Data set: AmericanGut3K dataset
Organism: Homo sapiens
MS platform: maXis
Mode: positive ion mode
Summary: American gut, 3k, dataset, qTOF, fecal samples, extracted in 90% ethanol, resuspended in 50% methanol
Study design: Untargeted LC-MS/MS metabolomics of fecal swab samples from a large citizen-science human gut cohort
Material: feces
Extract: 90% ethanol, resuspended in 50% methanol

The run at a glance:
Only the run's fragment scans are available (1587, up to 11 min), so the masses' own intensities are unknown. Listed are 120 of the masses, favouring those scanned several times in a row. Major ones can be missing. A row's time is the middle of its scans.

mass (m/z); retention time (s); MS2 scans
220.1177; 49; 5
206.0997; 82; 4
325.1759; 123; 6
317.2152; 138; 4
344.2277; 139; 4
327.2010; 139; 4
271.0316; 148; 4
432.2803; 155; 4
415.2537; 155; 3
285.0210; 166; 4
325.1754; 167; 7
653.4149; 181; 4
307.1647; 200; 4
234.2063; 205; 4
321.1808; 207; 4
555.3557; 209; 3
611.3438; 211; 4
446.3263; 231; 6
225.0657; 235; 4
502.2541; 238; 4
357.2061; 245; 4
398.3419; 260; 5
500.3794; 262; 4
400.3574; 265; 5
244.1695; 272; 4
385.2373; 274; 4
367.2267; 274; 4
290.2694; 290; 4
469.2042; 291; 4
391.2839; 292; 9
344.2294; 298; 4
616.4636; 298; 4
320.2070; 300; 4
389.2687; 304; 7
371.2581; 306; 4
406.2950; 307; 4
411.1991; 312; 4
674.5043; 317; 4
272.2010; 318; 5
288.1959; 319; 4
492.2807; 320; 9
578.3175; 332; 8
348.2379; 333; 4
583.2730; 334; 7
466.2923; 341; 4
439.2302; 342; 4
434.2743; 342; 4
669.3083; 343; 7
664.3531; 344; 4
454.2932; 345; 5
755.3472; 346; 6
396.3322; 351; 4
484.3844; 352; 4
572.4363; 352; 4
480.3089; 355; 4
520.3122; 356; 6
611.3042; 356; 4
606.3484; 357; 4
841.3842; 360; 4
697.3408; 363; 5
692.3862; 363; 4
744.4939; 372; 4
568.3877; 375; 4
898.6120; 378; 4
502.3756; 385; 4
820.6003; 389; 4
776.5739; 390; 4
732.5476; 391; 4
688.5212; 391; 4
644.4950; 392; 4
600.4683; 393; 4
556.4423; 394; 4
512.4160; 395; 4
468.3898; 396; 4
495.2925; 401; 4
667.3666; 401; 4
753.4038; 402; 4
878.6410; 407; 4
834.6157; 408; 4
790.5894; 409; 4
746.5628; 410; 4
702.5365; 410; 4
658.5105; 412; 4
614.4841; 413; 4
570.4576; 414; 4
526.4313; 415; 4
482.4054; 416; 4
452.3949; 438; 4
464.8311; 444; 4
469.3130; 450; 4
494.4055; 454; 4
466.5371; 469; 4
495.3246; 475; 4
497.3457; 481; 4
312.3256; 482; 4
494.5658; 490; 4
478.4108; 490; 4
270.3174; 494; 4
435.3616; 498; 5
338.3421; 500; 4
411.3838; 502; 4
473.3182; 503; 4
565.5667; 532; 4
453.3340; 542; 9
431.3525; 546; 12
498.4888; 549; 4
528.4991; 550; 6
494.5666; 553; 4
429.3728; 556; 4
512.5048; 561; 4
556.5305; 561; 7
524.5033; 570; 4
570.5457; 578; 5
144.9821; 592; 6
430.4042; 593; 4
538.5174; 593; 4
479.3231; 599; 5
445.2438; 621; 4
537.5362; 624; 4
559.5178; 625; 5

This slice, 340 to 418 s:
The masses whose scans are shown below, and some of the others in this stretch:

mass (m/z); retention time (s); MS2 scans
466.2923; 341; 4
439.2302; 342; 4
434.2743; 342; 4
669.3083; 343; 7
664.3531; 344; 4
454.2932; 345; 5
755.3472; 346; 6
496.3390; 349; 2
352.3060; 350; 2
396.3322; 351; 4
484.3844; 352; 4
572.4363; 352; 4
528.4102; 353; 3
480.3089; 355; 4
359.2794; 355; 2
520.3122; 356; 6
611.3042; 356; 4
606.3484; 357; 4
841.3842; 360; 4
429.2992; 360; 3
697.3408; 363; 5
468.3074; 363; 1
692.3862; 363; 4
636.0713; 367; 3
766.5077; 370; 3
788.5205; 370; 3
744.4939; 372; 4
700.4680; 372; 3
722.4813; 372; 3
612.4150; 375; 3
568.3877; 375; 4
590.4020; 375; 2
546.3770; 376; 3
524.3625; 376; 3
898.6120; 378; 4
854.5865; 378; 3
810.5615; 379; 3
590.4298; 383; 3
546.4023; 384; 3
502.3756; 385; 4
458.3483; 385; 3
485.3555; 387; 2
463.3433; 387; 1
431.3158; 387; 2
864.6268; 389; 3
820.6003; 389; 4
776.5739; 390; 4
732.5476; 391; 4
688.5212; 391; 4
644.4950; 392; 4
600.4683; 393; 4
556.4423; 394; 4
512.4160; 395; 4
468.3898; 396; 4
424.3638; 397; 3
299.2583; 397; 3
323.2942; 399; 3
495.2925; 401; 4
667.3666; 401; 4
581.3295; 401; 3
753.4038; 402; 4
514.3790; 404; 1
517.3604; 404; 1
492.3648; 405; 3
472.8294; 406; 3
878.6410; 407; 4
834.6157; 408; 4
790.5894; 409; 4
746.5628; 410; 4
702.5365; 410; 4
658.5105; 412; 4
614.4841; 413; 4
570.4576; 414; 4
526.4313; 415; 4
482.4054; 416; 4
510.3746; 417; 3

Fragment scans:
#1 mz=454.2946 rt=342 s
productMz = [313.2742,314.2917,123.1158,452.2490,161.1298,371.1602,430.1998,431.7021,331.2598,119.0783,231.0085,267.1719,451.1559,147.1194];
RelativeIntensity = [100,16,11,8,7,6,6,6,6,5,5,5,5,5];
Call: LPE 16:0, C21H44NO7P, [M+H]+; lysophosphatidylethanolamine by its class-specific fragments.
Peaks:
  123.1158 C9H15+
  267.1719 C12H28O4P+
  313.2742 C19H37O3+

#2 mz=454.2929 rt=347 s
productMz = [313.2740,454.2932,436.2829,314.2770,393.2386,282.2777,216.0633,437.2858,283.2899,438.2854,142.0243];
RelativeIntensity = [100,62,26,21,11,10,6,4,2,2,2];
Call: Fragments are those of a lysophosphatidylethanolamine. Mass fits LPE 16:0, C21H44NO7P, as [M+H]+.
Peaks:
  216.0633 C5H15NO6P+
  282.2777 C18H36NO+
  313.2740 C19H37O3+
  393.2386 C19H38O6P+ (C2H7NO lost)
  436.2829 C21H43NO6P+ (H2O lost)
  454.2932 C21H45NO7P+ (precursor)

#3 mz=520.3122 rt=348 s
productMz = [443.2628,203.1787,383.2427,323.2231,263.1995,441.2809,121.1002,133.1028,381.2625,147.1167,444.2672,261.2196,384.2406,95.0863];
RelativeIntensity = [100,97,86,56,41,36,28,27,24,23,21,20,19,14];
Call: The ion is C25H46NO10+. A better scan would help confirm this. Confidence 0.92.
Peaks:
  95.0863 C7H11+
  121.1002 C9H13+
  147.1167 C11H15+
  203.1787 C15H23+
  261.2196 C18H29O+
  263.1995 C17H27O2+
  381.2625 C22H37O5+
  383.2427 C21H35O6+
  441.2809 C24H41O7+ (CH5NO3 lost)
  443.2628 C23H39O8+ (C2H7NO2 lost)

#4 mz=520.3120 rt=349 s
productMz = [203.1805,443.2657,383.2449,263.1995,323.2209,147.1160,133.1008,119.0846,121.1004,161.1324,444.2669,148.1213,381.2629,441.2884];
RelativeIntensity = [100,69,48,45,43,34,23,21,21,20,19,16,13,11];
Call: Ion formula probably C25H46NO10+. A better scan would help confirm this. Confidence 0.79.
Peaks:
  119.0846 C9H11+
  121.1004 C9H13+
  133.1008 C10H13+
  147.1160 C11H15+
  161.1324 C12H17+
  263.1995 C17H27O2+
  323.2209 C19H31O4+
  381.2629 C22H37O5+
  383.2449 C24H33NO3+•
  443.2657 C23H39O8+ (C2H7NO2 lost)

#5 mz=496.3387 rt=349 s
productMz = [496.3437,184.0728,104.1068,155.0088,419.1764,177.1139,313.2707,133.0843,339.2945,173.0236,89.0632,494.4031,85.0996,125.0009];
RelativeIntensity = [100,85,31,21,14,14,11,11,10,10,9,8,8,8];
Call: Fragments are those of a lysophosphatidylcholine. Mass fits LPC 16:0, C24H50NO7P, as [M+H]+.
Peaks:
  104.1068 C5H14NO+
  184.0728 C5H15NO4P+
  496.3437 C24H51NO7P+ (precursor)

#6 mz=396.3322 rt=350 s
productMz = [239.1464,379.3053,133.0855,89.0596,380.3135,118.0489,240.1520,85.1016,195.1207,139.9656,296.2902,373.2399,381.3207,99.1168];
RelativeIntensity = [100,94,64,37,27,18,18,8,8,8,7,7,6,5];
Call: The ion is C20H46NO6+. Confidence 0.98. Likely class: Organooxygen compounds. A better scan would help confirm this.
Peaks:
  85.1016 C6H13+
  89.0596 C4H9O2+
  99.1168 C7H15+
  133.0855 C6H13O3+
  379.3053 C20H43O6+ (NH3 lost)

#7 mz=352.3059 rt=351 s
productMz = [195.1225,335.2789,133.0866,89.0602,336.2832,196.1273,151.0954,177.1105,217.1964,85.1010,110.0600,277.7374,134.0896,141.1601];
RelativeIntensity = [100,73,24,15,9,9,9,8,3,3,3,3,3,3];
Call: Ion C18H42NO5+, likely [M+NH4]+ of C18H38O5; structure open. Confidence 0.97. Likely class: Organooxygen compounds.
Peaks:
  151.0954 C6H15O4+
  195.1225 C8H19O5+
  335.2789 C18H39O5+ (NH3 lost)
Ranked candidates for C18H38O5 [M+NH4]+:
  49% 2-[2-[2-(2-decoxyethoxy)ethoxy]ethoxy]ethanol, CCCCCCCCCCOCCOCCOCCOCCO
  6% 2-[2-[2-[2-(2-methylnonoxy)ethoxy]ethoxy]ethoxy]ethanol, CCCCCCCC(C)COCCOCCOCCOCCO
  6% 2-[2-[2-[2-(8-methylnonoxy)ethoxy]ethoxy]ethoxy]ethanol, CC(C)CCCCCCCOCCOCCOCCOCCO
  4% 2-[2-[2-[2-(2-propylheptoxy)ethoxy]ethoxy]ethoxy]ethanol, CCCCCC(CCC)COCCOCCOCCOCCO
  35% none of these

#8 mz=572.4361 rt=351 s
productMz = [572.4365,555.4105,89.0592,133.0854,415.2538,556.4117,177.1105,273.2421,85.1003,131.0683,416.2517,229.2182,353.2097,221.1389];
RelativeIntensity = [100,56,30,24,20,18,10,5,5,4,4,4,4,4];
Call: Ion C28H62NO10+, likely [M+NH4]+ of C28H58O10; structure open. Confidence 0.70.
Peaks:
  85.1003 C6H13+
  89.0592 C4H9O2+
  133.0854 C6H13O3+
  221.1389 C10H21O5+
  273.2421 C16H33O3+
  415.2538 C18H39O10+
  555.4105 C28H59O10+ (NH3 lost)
  572.4365 C28H62NO10+ (precursor)
Ranked candidates for C28H58O10 [M+NH4]+:
  29% CCCCCCCCCCOCCOCCOCCOCCOCCOCCOCCOCCOCCO
  71% none of these

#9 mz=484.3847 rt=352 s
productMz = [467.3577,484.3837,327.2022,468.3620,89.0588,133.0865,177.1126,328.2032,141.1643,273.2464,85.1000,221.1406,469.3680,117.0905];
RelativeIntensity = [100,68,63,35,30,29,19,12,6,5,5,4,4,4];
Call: [M+NH4]+ of C24H50O8; a weak lead is CCCCCCCCCCOCCOCCOCCOCCOCCOCCOCCO or something close to it. Confidence 0.58. Likely class: Organooxygen compounds.
Peaks:
  85.1000 C6H13+
  89.0588 C4H9O2+
  133.0865 C6H13O3+
  141.1643 C10H21+
  177.1126 C8H17O4+
  327.2022 C14H31O8+
  467.3577 C24H51O8+ (NH3 lost)
  484.3837 C24H54NO8+ (precursor)

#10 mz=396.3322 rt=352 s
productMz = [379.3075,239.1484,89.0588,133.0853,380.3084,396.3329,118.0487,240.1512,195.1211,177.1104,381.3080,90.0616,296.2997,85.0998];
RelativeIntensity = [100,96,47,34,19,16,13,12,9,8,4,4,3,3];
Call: Ion C20H46NO6+, likely [M+NH4]+ of C20H42O6; structure open. Confidence 0.87. Likely class: Organooxygen compounds. A better scan would help confirm this.
Peaks:
  89.0588 C4H9O2+
  133.0853 C6H13O3+
  195.1211 C8H19O5+
  239.1484 C10H23O6+
  396.3329 C20H46NO6+ (precursor)
Ranked candidates for C20H42O6 [M+NH4]+:
  36% 2-[2-[2-[2-(2-decoxyethoxy)ethoxy]ethoxy]ethoxy]ethanol, CCCCCCCCCCOCCOCCOCCOCCOCCO
  6% CCCCCCC(C)CCOCCOCCOCCOCCOCCO
  5% CCC(C)CCCCCCOCCOCCOCCOCCOCCO
  4% CC(C)CCCC(C)CCOCCOCCOCCOCCOCCO
  49% none of these

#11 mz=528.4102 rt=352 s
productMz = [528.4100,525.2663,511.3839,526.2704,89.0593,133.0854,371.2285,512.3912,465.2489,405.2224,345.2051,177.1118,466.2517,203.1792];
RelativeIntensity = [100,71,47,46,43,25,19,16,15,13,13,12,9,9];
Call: Ion C26H58NO9+, likely [M+NH4]+ of C26H54O9; structure open.

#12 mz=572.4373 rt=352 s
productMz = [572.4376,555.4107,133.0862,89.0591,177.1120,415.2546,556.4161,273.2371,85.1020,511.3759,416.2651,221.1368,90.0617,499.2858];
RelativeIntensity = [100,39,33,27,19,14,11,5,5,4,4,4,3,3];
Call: [M+NH4]+ of C28H58O10; a weak lead is CCCCCCCCCCOCCOCCOCCOCCOCCOCCOCCOCCOCCO or something close to it. Confidence 0.51. Likely class: Organooxygen compounds.
Peaks:
  85.1020 C6H13+
  89.0591 C4H9O2+
  133.0862 C6H13O3+
  177.1120 C8H17O4+
  221.1368 C10H21O5+
  415.2546 C18H39O10+
  555.4107 C28H59O10+ (NH3 lost)
  572.4376 C28H62NO10+ (precursor)

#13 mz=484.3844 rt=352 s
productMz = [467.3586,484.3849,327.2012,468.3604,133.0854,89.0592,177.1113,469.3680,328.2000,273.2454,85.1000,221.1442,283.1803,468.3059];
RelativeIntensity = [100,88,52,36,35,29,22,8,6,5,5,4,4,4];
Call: [M+NH4]+ of C24H50O8; a weak lead is CCCCCCCCCCOCCOCCOCCOCCOCCOCCOCCO or something close to it. Confidence 0.58. Likely class: Organooxygen compounds.
Peaks:
  85.1000 C6H13+
  89.0592 C4H9O2+
  133.0854 C6H13O3+
  177.1113 C8H17O4+
  327.2012 C14H31O8+
  467.3586 C24H51O8+ (NH3 lost)
  484.3849 C24H54NO8+ (precursor)

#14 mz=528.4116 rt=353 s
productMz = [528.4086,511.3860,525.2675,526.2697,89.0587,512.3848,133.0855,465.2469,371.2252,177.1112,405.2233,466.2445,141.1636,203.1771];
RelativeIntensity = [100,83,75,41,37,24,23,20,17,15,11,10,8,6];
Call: Ion C26H58NO9+, likely [M+NH4]+ of C26H54O9; structure open.

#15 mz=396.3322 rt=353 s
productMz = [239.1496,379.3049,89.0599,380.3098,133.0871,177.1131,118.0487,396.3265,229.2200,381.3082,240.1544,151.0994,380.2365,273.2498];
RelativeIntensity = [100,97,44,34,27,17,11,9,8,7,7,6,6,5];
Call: [M+NH4]+ of C20H42O6; a weak lead is 2-[2-[2-[2-(2-decoxyethoxy)ethoxy]ethoxy]ethoxy]ethanol, CCCCCCCCCCOCCOCCOCCOCCOCCO or something close to it. Confidence 0.52. Likely class: Organooxygen compounds. A better scan would help confirm this.
Peaks:
  89.0599 C4H9O2+
  239.1496 C10H23O6+
  379.3049 C20H43O6+ (NH3 lost)
  396.3265 C20H46NO6+ (precursor)

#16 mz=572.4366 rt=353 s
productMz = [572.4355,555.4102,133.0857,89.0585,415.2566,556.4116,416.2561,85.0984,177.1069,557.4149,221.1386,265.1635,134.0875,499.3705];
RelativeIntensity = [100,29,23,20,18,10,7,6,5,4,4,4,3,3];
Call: Ion formula probably C28H62NO10+. A better scan would help confirm this.

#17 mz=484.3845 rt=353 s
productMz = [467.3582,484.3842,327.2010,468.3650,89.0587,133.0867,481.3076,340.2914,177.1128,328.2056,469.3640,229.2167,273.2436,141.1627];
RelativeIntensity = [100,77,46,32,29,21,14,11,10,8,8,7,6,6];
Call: [M+NH4]+ of C24H50O8; a weak lead is CCCCCCCCCCOCCOCCOCCOCCOCCOCCOCCO or something close to it. Confidence 0.57. Likely class: Organooxygen compounds.
Peaks:
  89.0587 C4H9O2+
  141.1627 C10H21+
  177.1128 C8H17O4+
  229.2167 C14H29O2+
  327.2010 C14H31O8+
  467.3582 C24H51O8+ (NH3 lost)
  484.3842 C24H54NO8+ (precursor)

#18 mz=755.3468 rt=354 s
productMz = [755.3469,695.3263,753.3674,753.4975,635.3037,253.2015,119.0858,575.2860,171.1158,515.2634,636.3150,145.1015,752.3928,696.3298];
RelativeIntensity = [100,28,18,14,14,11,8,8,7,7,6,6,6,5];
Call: Ion formula probably C35H56NaO16+. This ion alone may not settle the call. Confidence 0.50.
Peaks:
  119.0858 C9H11+
  145.1015 C11H13+
  171.1158 C13H15+
  515.2634 C27H40NaO8+
  575.2860 C24H47O15+
  636.3150 C33H48O12+•
  755.3469 C35H56NaO16+ (precursor)

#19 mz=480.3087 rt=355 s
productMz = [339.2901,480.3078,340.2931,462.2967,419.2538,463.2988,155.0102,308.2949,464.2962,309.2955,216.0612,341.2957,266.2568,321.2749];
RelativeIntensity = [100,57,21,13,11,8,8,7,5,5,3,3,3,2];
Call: Fragments are those of a lysophosphatidylethanolamine. Mass fits LPE 18:1, C23H46NO7P, as [M+H]+.
Peaks:
  155.0102 C3H8O5P+
  308.2949 C20H38NO+
  339.2901 C21H39O3+
  419.2538 C21H40O6P+ (C2H7NO lost)
  462.2967 C23H45NO6P+ (H2O lost)
  480.3078 C23H47NO7P+ (precursor)

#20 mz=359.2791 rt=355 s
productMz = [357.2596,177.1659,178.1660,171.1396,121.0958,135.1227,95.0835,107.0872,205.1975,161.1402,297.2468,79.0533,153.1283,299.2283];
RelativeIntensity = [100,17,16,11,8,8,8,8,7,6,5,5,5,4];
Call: Ion formula probably C20H39O5+. Some main peaks are unassigned, so the spectrum may be mixed.

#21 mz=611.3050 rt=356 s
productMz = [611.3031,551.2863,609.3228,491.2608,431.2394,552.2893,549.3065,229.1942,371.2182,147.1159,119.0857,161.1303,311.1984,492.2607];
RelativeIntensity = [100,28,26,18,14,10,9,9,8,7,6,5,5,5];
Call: Ion formula probably C29H48NaO12+. A better scan would help confirm this. Confidence 0.88.
Peaks:
  119.0857 C9H11+
  147.1159 C11H15+
  229.1942 C17H25+
  371.2182 C21H32NaO4+
  431.2394 C23H36NaO6+
  551.2863 C29H43O10+
  611.3031 C29H48NaO12+ (precursor)

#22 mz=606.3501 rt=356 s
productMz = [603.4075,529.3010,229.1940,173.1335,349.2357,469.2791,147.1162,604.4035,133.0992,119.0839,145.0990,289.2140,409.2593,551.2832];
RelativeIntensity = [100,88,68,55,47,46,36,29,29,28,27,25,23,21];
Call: Ion formula probably C29H52NO12+. A better scan would help confirm this. Confidence 0.77.
Peaks:
  147.1162 C11H15+
  229.1940 C17H25+
  289.2140 C19H29O2+
  349.2357 C21H33O4+
  409.2593 C23H37O6+
  469.2791 C25H41O8+
  529.3010 C27H45O10+ (C2H7NO2 lost)

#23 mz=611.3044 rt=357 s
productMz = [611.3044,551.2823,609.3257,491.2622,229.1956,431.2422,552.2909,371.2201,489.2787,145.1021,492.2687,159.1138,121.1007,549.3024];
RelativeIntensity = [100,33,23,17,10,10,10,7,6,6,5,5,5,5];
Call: Ion formula probably C29H48NaO12+. A better scan would help confirm this. Confidence 0.81.
Peaks:
  121.1007 C9H13+
  229.1956 C17H25+
  371.2201 C21H32NaO4+
  431.2422 C23H36NaO6+
  489.2787 C26H42NaO7+
  549.3024 C28H46NaO9+ (CH2O3 lost)
  551.2823 C27H44NaO10+ (C2H4O2 lost)
  611.3044 C29H48NaO12+ (precursor)

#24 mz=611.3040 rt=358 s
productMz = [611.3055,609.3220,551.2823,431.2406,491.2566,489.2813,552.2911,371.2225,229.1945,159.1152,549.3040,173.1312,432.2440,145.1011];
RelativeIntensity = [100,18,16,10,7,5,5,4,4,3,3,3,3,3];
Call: Ion formula probably C29H48NaO12+. A better scan would help confirm this. Confidence 0.88.
Peaks:
  145.1011 C11H13+
  173.1312 C13H17+
  229.1945 C17H25+
  431.2406 C23H36NaO6+
  549.3040 C28H46NaO9+ (CH2O3 lost)
  551.2823 C27H44NaO10+ (C2H4O2 lost)
  611.3055 C29H48NaO12+ (precursor)

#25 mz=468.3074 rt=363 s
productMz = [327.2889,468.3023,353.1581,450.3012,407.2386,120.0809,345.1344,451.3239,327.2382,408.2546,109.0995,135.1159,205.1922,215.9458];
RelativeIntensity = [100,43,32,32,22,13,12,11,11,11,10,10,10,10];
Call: lysophosphatidylethanolamine; LPE 17:0; C22H46NO7P; [M+H]+.
Peaks:
  120.0809 C8H10N+
  135.1159 C10H15+
  327.2889 C20H39O3+
  468.3023 C22H47NO7P+ (precursor)

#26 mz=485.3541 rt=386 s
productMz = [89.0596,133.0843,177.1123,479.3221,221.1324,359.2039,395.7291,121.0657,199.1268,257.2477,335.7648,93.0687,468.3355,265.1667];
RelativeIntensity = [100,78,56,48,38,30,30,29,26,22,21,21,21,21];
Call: Low-mass fragments fit 89.0596 C4H9O2+. Often a marker: 89.0596 (polyethylene glycol unit); isomers are possible.

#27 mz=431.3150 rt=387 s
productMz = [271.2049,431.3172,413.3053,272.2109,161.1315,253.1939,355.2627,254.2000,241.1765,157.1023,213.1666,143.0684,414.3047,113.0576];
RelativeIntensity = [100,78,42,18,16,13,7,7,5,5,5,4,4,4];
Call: Ion C27H43O4+, likely [M+H]+ of C27H42O4; structure open. Confidence 0.95. Likely class: Steroids and steroid derivatives.
Peaks:
  161.1315 C12H17+
  253.1939 C19H25+
  271.2049 C19H27O+
  355.2627 C24H35O2+ (C3H8O2 lost)
  413.3053 C27H41O3+ (H2O lost)
  431.3172 C27H43O4+ (precursor)

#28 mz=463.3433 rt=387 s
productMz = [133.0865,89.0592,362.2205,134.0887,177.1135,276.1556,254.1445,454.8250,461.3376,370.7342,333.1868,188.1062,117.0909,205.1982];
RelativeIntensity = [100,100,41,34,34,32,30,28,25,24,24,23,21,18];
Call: Low-mass fragments fit 133.0865 C6H13O3+, 89.0592 C4H9O2+. Often a marker: 133.0865 (polyethylene glycol unit), 89.0592 (polyethylene glycol unit); isomers are possible.

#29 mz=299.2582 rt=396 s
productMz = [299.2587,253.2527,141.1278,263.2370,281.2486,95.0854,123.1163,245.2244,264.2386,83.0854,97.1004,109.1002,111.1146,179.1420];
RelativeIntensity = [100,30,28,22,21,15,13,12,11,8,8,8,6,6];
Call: The ion is C18H35O3+. Confidence 1.00.
Peaks:
  83.0854 C6H11+
  95.0854 C7H11+
  97.1004 C7H13+
  109.1002 C8H13+
  123.1163 C9H15+
  141.1278 C9H17O+
  245.2244 C18H29+ (3 H2O lost)
  253.2527 C17H33O+ (CH2O2 lost)
  263.2370 C18H31O+ (2 H2O lost)
  281.2486 C18H33O2+ (H2O lost)
  299.2587 C18H35O3+ (precursor)

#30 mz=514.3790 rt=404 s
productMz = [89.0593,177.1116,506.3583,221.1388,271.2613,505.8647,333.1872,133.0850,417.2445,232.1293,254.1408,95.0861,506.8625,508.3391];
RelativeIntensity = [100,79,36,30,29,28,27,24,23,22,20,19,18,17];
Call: Low-mass fragments fit 95.0861 C7H11+, 89.0593 C4H9O2+. Often a marker: 89.0593 (polyethylene glycol unit); isomers are possible.

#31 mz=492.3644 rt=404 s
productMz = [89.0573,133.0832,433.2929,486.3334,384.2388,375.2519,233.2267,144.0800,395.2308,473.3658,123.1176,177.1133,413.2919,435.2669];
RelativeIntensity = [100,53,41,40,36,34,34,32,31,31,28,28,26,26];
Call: Low-mass fragments fit 144.0800 C10H10N+, 123.1176 C9H15+.

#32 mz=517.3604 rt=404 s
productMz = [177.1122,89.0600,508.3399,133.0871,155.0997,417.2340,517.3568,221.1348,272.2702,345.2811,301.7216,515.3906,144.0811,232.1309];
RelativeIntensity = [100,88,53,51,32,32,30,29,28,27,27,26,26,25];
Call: Low-mass fragments fit 144.0811 C10H10N+, 89.0600 C4H9O2+. Often a marker: 89.0600 (polyethylene glycol unit); isomers are possible.

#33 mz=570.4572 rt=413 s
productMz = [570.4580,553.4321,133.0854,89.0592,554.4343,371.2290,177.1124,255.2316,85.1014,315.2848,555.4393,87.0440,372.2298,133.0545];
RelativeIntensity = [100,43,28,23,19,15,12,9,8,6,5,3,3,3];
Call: Ion C29H64NO9+, likely [M+NH4]+ of C29H60O9; structure open. Confidence 0.93. Likely class: Organooxygen compounds.
Peaks:
  85.1014 C6H13+
  87.0440 C4H7O2+
  89.0592 C4H9O2+
  133.0854 C6H13O3+
  177.1124 C8H17O4+
  255.2316 C16H31O2+
  371.2290 C16H35O9+
  553.4321 C29H61O9+ (NH3 lost)
  570.4580 C29H64NO9+ (precursor)
Ranked candidates for C29H60O9 [M+NH4]+:
  33% CCCCCCCCCCCCCOCCOCCOCCOCCOCCOCCOCCOCCO
  7% CC(C)CCCCCCCCCCOCCOCCOCCOCCOCCOCCOCCOCCO
  60% none of these

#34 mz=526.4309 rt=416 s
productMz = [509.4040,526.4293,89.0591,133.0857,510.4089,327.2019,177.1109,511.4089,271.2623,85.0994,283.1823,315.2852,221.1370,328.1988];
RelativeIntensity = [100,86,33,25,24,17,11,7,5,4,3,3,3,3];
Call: Ion C27H60NO8+, likely [M+NH4]+ of C27H56O8; structure open. Confidence 0.91. Likely class: Organooxygen compounds.
Peaks:
  271.2623 C17H35O2+
  327.2019 C14H31O8+
  509.4040 C27H57O8+ (NH3 lost)
  526.4293 C27H60NO8+ (precursor)
Ranked candidates for C27H56O8 [M+NH4]+:
  23% CCCCCCCCCCCCCOCCOCCOCCOCCOCCOCCOCCO
  16% CC(C)CCCCCCCCCCOCCOCCOCCOCCOCCOCCOCCO
  61% none of these

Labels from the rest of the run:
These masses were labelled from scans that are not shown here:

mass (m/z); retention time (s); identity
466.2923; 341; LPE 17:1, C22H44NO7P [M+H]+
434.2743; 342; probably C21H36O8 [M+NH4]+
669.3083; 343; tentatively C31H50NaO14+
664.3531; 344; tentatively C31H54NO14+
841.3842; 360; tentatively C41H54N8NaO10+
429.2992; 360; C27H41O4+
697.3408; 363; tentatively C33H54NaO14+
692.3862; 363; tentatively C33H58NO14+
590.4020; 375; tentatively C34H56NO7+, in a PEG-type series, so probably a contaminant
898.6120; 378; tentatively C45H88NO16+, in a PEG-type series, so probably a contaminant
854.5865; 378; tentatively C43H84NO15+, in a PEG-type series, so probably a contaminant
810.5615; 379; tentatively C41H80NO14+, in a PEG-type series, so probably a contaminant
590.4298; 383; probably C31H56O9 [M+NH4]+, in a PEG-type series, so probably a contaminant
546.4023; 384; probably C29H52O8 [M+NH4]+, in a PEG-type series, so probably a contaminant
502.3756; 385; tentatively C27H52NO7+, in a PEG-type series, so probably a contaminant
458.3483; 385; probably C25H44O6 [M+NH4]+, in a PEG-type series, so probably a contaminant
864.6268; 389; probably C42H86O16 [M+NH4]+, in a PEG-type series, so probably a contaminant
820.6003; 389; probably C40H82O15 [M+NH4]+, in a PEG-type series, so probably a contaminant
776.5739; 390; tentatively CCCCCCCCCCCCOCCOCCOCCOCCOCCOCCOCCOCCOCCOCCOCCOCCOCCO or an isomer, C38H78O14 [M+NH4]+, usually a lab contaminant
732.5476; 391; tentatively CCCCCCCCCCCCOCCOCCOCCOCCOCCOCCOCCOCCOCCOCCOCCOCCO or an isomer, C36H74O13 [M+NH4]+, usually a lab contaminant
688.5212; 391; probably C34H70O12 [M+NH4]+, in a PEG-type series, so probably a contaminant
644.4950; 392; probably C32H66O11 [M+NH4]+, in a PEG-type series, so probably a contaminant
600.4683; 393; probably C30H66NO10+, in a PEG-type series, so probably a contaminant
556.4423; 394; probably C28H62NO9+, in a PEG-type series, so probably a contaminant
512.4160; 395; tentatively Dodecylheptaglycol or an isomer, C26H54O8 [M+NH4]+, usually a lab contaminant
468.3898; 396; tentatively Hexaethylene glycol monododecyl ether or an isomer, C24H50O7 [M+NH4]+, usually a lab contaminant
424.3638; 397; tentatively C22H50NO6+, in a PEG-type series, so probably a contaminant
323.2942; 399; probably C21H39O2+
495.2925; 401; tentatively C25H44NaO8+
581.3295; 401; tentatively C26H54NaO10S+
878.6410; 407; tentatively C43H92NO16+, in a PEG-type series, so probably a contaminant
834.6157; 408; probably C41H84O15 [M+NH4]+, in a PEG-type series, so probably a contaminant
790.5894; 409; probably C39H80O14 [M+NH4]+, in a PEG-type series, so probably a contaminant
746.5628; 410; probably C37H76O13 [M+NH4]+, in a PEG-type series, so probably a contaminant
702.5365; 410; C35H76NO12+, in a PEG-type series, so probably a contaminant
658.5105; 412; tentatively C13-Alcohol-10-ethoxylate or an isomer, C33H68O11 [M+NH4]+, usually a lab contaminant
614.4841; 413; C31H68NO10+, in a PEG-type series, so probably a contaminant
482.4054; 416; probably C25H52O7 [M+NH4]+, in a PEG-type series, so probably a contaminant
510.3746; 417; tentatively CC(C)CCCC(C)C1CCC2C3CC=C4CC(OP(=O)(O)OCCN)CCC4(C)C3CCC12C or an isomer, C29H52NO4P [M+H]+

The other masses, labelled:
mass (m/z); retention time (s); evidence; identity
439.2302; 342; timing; probably [M+Na]+ of the molecule that gives 434.2743 (C21H36O8)
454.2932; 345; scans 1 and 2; LPE 16:0, C21H44NO7P [M+H]+
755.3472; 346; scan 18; tentatively C35H56NaO16+
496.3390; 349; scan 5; LPC 16:0, C24H50NO7P [M+H]+
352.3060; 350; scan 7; probably C18H38O5 [M+NH4]+
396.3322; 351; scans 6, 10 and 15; tentatively 2-[2-[2-[2-(2-decoxyethoxy)ethoxy]ethoxy]ethoxy]ethanol or an isomer, C20H42O6 [M+NH4]+, usually a lab contaminant
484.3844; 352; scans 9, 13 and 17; tentatively CCCCCCCCCCOCCOCCOCCOCCOCCOCCOCCO or an isomer, C24H50O8 [M+NH4]+, usually a lab contaminant
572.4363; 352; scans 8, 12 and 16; tentatively CCCCCCCCCCOCCOCCOCCOCCOCCOCCOCCOCCOCCO or an isomer, C28H58O10 [M+NH4]+, usually a lab contaminant
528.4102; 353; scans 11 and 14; probably C26H54O9 [M+NH4]+
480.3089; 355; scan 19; LPE 18:1, C23H46NO7P [M+H]+
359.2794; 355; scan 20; tentatively C20H39O5+ (the spectrum may be mixed)
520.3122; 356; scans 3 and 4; probably C25H46NO10+
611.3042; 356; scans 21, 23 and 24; tentatively C29H48NaO12+
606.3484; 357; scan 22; tentatively C29H52NO12+
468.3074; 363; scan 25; LPE 17:0, C22H46NO7P [M+H]+
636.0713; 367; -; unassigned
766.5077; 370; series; likely a PEG-type polymer or detergent, one of a series 44.026 Da apart in neutral mass
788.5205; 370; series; likely a PEG-type polymer or detergent, one of a series 44.026 Da apart in neutral mass
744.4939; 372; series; likely a PEG-type polymer or detergent, one of a series 44.026 Da apart in neutral mass
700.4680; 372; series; likely a PEG-type polymer or detergent, one of a series 44.026 Da apart in neutral mass
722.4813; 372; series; likely a PEG-type polymer or detergent, one of a series 44.026 Da apart in neutral mass
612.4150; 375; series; likely a PEG-type polymer or detergent, one of a series 44.026 Da apart in neutral mass
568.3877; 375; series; likely a PEG-type polymer or detergent, one of a series 44.026 Da apart in neutral mass
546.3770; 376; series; likely a PEG-type polymer or detergent, one of a series 44.026 Da apart in neutral mass
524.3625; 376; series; likely a PEG-type polymer or detergent, one of a series 44.026 Da apart in neutral mass
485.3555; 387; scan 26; unassigned
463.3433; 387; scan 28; unassigned
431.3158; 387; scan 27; probably C27H42O4 [M+H]+
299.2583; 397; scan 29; C18H35O3+
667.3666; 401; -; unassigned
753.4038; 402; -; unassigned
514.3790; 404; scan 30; unassigned
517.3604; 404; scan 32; unassigned
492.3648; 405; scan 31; unassigned
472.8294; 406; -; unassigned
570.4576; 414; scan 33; probably C29H60O9 [M+NH4]+, in a PEG-type series, so probably a contaminant
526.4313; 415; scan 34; probably C27H56O8 [M+NH4]+, in a PEG-type series, so probably a contaminant

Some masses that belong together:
- At 342 s, 2 masses probably come from one molecule, C21H36O8: 434.2743 [M+NH4]+ and 439.2302 [M+Na]+.